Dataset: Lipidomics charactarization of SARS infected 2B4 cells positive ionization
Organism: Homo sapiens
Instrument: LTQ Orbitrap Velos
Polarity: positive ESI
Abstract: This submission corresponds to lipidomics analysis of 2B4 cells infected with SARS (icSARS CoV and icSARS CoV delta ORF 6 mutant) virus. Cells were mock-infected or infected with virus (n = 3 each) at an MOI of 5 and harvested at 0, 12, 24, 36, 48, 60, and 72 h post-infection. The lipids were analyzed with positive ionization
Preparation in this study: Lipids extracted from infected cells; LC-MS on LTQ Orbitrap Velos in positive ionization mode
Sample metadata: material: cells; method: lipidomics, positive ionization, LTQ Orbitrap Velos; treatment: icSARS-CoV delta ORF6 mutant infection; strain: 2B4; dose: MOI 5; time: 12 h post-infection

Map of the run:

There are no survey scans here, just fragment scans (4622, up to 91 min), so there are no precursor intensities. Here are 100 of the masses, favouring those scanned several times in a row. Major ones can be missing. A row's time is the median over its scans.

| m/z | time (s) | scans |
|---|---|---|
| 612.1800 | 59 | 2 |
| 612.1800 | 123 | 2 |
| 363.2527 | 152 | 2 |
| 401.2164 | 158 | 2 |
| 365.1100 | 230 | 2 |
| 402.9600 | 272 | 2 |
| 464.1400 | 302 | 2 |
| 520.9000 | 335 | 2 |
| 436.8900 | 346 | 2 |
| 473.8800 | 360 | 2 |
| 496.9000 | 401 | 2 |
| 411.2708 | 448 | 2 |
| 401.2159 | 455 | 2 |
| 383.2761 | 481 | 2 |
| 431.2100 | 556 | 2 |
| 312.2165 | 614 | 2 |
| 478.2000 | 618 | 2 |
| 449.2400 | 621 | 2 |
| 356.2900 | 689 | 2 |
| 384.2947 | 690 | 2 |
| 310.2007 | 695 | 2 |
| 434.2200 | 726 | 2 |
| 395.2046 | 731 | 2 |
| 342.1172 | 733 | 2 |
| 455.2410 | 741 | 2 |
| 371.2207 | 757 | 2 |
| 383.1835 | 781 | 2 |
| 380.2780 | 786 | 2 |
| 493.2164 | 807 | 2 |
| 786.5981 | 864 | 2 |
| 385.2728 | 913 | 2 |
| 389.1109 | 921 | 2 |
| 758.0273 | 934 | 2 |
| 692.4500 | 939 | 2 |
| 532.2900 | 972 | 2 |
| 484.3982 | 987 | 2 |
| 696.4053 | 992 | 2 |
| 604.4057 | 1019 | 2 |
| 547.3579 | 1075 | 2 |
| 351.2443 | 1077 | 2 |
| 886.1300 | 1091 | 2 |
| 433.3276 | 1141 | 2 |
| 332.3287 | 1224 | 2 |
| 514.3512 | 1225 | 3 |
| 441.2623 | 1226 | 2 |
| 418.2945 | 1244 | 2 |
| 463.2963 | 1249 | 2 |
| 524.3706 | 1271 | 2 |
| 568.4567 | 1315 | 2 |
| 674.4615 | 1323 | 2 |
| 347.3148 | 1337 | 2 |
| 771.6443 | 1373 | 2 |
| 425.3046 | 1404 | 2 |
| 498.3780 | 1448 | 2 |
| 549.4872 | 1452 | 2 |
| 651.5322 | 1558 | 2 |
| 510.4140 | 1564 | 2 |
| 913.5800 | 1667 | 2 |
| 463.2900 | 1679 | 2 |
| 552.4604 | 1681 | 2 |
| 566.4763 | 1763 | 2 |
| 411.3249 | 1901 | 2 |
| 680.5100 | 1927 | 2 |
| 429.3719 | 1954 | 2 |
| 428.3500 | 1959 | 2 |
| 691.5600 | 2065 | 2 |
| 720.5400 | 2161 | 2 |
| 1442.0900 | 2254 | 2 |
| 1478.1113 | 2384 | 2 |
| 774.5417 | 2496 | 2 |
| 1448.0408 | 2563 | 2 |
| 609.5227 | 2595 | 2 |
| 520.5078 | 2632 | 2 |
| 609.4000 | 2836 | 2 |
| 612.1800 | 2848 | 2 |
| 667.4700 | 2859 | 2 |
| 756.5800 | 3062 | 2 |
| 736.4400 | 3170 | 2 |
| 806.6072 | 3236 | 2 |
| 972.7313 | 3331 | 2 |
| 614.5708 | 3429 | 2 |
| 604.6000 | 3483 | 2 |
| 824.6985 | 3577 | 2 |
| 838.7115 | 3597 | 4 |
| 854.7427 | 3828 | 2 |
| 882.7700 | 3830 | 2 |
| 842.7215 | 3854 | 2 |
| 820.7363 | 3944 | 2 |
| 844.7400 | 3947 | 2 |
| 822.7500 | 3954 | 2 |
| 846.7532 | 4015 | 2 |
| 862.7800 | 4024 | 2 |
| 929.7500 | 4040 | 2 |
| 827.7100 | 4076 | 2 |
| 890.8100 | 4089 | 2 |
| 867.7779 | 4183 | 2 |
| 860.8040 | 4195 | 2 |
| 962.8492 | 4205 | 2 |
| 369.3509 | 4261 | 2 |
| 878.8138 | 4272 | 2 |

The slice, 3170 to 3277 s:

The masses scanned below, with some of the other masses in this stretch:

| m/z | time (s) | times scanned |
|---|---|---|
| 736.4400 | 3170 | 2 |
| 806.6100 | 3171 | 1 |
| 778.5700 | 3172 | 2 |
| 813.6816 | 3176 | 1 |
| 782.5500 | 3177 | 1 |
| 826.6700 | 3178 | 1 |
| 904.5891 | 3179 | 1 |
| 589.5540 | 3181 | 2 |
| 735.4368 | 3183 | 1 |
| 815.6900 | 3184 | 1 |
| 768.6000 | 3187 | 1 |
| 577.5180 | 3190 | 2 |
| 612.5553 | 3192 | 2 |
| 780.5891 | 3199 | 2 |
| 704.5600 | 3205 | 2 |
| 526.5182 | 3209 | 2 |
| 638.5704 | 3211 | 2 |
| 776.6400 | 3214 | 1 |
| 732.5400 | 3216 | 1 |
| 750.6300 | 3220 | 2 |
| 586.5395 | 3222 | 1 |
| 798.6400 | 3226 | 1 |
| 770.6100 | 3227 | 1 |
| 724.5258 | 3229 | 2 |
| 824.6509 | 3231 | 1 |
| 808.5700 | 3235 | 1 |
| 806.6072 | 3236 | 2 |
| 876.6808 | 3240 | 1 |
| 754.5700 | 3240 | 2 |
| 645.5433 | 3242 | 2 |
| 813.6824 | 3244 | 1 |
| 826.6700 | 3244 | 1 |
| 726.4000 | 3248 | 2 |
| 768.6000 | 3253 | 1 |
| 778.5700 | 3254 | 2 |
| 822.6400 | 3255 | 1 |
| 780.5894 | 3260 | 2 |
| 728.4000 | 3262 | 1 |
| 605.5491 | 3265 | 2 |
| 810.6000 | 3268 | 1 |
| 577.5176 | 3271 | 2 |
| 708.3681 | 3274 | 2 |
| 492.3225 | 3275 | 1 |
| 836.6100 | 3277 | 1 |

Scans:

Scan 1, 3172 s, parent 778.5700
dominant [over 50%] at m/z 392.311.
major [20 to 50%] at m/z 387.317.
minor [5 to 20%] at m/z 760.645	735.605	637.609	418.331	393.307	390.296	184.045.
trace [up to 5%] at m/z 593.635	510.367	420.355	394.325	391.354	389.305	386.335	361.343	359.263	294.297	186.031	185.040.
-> Best ion formula, uncertain: C45H81NO7P+. This scan alone may not settle the call.

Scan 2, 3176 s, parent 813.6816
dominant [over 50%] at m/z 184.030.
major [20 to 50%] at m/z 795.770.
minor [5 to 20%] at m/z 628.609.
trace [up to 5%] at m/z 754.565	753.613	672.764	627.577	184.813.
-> Best ion formula, uncertain: C47H94N2O6P+. This scan alone may not settle the call. Confidence 0.68.

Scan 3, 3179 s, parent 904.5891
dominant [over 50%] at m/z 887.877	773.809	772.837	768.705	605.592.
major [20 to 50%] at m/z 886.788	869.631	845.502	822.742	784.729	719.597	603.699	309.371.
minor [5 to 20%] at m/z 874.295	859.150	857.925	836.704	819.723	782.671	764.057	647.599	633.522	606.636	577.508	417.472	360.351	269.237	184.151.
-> Best ion formula, uncertain: C47H87NO13P+. Much of the strong signal is not assigned to this ion.

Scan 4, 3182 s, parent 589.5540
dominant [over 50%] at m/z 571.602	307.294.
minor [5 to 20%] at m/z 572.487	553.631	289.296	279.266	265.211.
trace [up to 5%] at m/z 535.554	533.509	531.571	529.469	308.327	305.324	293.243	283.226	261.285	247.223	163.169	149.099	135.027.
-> Ion formula C39H73O3+; adduct and structure open. This scan alone may not settle the call. Much of the strong signal is not assigned to this ion.

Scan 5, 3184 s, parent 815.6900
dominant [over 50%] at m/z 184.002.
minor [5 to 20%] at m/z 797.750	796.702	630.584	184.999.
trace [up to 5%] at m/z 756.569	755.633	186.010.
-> Best ion formula, uncertain: C47H94N2O6P+. What was isolated is the M+2 isotope of that ion.

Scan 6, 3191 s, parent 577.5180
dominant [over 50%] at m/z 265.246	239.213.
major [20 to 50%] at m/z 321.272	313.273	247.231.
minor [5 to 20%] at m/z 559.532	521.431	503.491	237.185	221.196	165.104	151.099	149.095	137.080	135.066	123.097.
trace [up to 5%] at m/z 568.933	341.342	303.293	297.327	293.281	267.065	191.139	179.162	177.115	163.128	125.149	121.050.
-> Best ion formula, uncertain: C37H69O4+. Much of the strong signal is not assigned to this ion.

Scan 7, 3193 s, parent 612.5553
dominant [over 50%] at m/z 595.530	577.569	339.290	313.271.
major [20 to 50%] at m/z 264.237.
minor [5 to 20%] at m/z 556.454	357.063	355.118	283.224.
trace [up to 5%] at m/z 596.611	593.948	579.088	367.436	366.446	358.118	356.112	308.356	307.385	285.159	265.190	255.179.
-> Best ion formula, uncertain: C37H74NO5+.

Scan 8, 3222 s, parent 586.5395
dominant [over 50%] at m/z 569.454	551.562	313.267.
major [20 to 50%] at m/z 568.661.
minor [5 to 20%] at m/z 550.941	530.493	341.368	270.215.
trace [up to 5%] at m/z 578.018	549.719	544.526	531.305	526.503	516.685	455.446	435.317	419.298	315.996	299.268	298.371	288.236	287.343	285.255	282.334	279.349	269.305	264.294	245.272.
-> Ion formula C35H72NO5+; adduct and structure open. This scan alone may not settle the call. Much of the strong signal is not assigned to this ion.

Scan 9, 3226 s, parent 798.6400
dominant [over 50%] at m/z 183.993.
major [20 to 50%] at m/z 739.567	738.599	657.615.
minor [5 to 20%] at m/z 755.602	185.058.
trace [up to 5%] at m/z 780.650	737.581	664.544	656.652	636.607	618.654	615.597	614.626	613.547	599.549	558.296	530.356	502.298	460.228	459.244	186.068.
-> Best ion formula, uncertain: C46H89NO7P+. This scan alone may not settle the call.

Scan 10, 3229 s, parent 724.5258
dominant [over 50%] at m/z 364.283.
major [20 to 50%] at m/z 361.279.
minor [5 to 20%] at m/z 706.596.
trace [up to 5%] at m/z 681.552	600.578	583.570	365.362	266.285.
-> Best ion formula, uncertain: C41H75NO7P+. Confidence 0.85. Class: Glycerophospholipids. This scan alone may not settle the call.
Peaks:
  m/z 364.283 C22H38NO3+

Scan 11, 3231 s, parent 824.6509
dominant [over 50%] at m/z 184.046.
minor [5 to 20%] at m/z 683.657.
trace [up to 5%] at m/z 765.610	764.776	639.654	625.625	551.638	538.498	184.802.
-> Ion formula C48H91NO7P+; adduct and structure open. This scan alone may not settle the call.

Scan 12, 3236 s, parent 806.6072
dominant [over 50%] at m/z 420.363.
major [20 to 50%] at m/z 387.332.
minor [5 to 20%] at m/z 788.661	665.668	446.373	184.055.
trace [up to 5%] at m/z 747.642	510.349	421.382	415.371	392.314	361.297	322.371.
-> Best ion formula, uncertain: C47H85NO7P+. This scan alone may not settle the call. Confidence 0.69.
Peaks:
  m/z 446.373 C29H50O3+•
  m/z 420.363 C30H46N+

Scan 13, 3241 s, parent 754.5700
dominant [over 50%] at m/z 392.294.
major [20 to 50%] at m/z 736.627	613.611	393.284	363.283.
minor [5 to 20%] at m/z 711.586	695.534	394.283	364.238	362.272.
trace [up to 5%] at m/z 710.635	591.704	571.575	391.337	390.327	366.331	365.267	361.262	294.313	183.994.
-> Best ion formula, uncertain: C43H81NO7P+.

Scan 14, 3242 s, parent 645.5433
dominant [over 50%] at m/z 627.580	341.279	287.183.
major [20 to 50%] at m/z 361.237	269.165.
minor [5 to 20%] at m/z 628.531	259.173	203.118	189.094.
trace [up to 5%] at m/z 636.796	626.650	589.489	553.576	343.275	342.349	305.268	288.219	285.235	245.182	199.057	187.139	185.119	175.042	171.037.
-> Ion formula C41H73O5+; adduct and structure open. This scan alone may not settle the call. Much of the strong signal is not assigned to this ion.

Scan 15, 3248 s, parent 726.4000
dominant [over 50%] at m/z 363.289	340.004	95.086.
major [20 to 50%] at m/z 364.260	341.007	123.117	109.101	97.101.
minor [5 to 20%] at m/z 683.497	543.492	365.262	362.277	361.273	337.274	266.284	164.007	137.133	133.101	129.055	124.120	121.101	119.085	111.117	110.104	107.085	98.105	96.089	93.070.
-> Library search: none. No formula scored well. Small ions: 137.133 C10H17+, 133.101 C10H13+, 129.055 C6H9O3+, 123.117 C9H15+, 121.101 C9H13+, 119.085 C9H11+, 111.117 C8H15+, 109.101 C8H13+, 107.085 C8H11+, 97.101 C7H13+, 95.086 C7H11+, 93.070 C7H9+.

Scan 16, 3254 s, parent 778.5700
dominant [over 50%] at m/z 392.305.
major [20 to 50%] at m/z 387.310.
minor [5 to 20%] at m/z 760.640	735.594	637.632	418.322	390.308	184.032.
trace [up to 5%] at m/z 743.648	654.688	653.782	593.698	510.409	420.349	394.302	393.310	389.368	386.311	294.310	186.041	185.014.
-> Best ion formula, uncertain: C45H81NO7P+. Confidence 0.88. Class: Glycerophospholipids. This scan alone may not settle the call.

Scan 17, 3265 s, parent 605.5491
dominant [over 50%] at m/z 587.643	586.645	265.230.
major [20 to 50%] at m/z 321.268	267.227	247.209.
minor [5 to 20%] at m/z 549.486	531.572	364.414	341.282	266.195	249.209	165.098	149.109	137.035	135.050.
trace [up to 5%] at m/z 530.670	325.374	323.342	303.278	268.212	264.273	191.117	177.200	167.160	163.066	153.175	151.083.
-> Ion formula C39H73O4+; adduct and structure open. This scan alone may not settle the call. Much of the strong signal is not assigned to this ion.

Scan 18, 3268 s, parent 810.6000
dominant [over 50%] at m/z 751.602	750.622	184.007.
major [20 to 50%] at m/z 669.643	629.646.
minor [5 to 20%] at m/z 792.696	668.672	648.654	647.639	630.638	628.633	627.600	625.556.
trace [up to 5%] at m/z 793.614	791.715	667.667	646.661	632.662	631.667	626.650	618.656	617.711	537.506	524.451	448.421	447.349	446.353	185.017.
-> Best ion formula, uncertain: C46H85NO8P+. Confidence 0.83. Class: Glycerophospholipids.
Peaks:
  m/z 751.602 C45H84O6P+
  m/z 669.643 C45H83NO2+•
  m/z 625.556 C42H73O3+

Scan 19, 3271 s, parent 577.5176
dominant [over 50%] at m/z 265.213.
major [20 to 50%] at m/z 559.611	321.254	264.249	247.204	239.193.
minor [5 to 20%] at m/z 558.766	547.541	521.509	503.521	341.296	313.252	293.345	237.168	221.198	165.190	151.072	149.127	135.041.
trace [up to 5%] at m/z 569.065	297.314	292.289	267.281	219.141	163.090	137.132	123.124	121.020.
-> Ion formula C37H69O4+; adduct and structure open. This scan alone may not settle the call. Much of the strong signal is not assigned to this ion.

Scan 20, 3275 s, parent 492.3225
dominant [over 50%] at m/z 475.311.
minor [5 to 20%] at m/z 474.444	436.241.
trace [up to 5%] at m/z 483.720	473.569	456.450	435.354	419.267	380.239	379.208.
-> Best ion formula, uncertain: C28H47NO4P+. Another ion of the same compound would help confirm this. Much of the strong signal is not assigned to this ion.

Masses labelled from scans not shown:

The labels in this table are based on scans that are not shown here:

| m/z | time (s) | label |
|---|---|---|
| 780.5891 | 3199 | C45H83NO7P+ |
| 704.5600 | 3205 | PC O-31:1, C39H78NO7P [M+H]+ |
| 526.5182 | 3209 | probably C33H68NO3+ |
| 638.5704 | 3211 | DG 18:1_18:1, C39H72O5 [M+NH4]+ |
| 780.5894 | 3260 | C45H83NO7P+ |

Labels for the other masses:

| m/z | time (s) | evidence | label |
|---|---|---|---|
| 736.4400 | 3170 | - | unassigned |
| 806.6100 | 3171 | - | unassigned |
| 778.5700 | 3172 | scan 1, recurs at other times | tentatively C45H81NO7P+ (perhaps background, or a peak's tail) |
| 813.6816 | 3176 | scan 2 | tentatively C47H94N2O6P+ |
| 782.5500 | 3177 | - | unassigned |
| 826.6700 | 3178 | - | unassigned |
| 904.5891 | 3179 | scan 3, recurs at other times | tentatively C47H87NO13P+ (the spectrum may be mixed) (perhaps background, or a peak's tail) |
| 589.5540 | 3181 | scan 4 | probably C39H73O3+ (the spectrum may be mixed) |
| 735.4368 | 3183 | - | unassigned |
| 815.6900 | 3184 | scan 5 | perhaps an isotope peak of C47H94N2O6P+ |
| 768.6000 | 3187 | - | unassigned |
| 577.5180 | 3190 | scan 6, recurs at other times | tentatively C37H69O4+ (the spectrum may be mixed) (perhaps background, or a peak's tail) |
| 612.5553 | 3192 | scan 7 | tentatively C37H74NO5+ |
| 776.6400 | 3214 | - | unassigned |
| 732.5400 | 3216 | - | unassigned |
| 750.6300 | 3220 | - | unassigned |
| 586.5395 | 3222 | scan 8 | probably C35H72NO5+ (the spectrum may be mixed) |
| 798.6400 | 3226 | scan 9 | tentatively C46H89NO7P+ |
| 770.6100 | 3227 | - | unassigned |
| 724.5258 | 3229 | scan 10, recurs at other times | tentatively C41H75NO7P+ (perhaps background, or a peak's tail) |
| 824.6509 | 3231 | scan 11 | probably C48H91NO7P+ |
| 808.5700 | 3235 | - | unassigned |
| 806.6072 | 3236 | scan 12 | tentatively C47H85NO7P+ |
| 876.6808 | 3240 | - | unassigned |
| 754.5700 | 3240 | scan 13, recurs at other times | tentatively C43H81NO7P+ (perhaps background, or a peak's tail) |
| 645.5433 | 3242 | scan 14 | probably C41H73O5+ (the spectrum may be mixed) |
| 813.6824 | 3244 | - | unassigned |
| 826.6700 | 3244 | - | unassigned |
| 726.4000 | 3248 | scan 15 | unassigned |
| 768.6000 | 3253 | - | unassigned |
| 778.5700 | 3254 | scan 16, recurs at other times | tentatively C45H81NO7P+ (perhaps background, or a peak's tail) |
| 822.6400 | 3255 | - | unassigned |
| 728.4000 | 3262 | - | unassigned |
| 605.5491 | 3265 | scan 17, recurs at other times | probably C39H73O4+ (the spectrum may be mixed) (perhaps background, or a peak's tail) |
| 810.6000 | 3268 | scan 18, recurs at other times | tentatively C46H85NO8P+ (perhaps background, or a peak's tail) |
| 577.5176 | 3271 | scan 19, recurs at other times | probably C37H69O4+ (the spectrum may be mixed) (perhaps background, or a peak's tail) |
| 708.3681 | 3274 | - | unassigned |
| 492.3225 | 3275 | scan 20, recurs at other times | tentatively C28H47NO4P+ (the spectrum may be mixed) (perhaps background, or a peak's tail) |
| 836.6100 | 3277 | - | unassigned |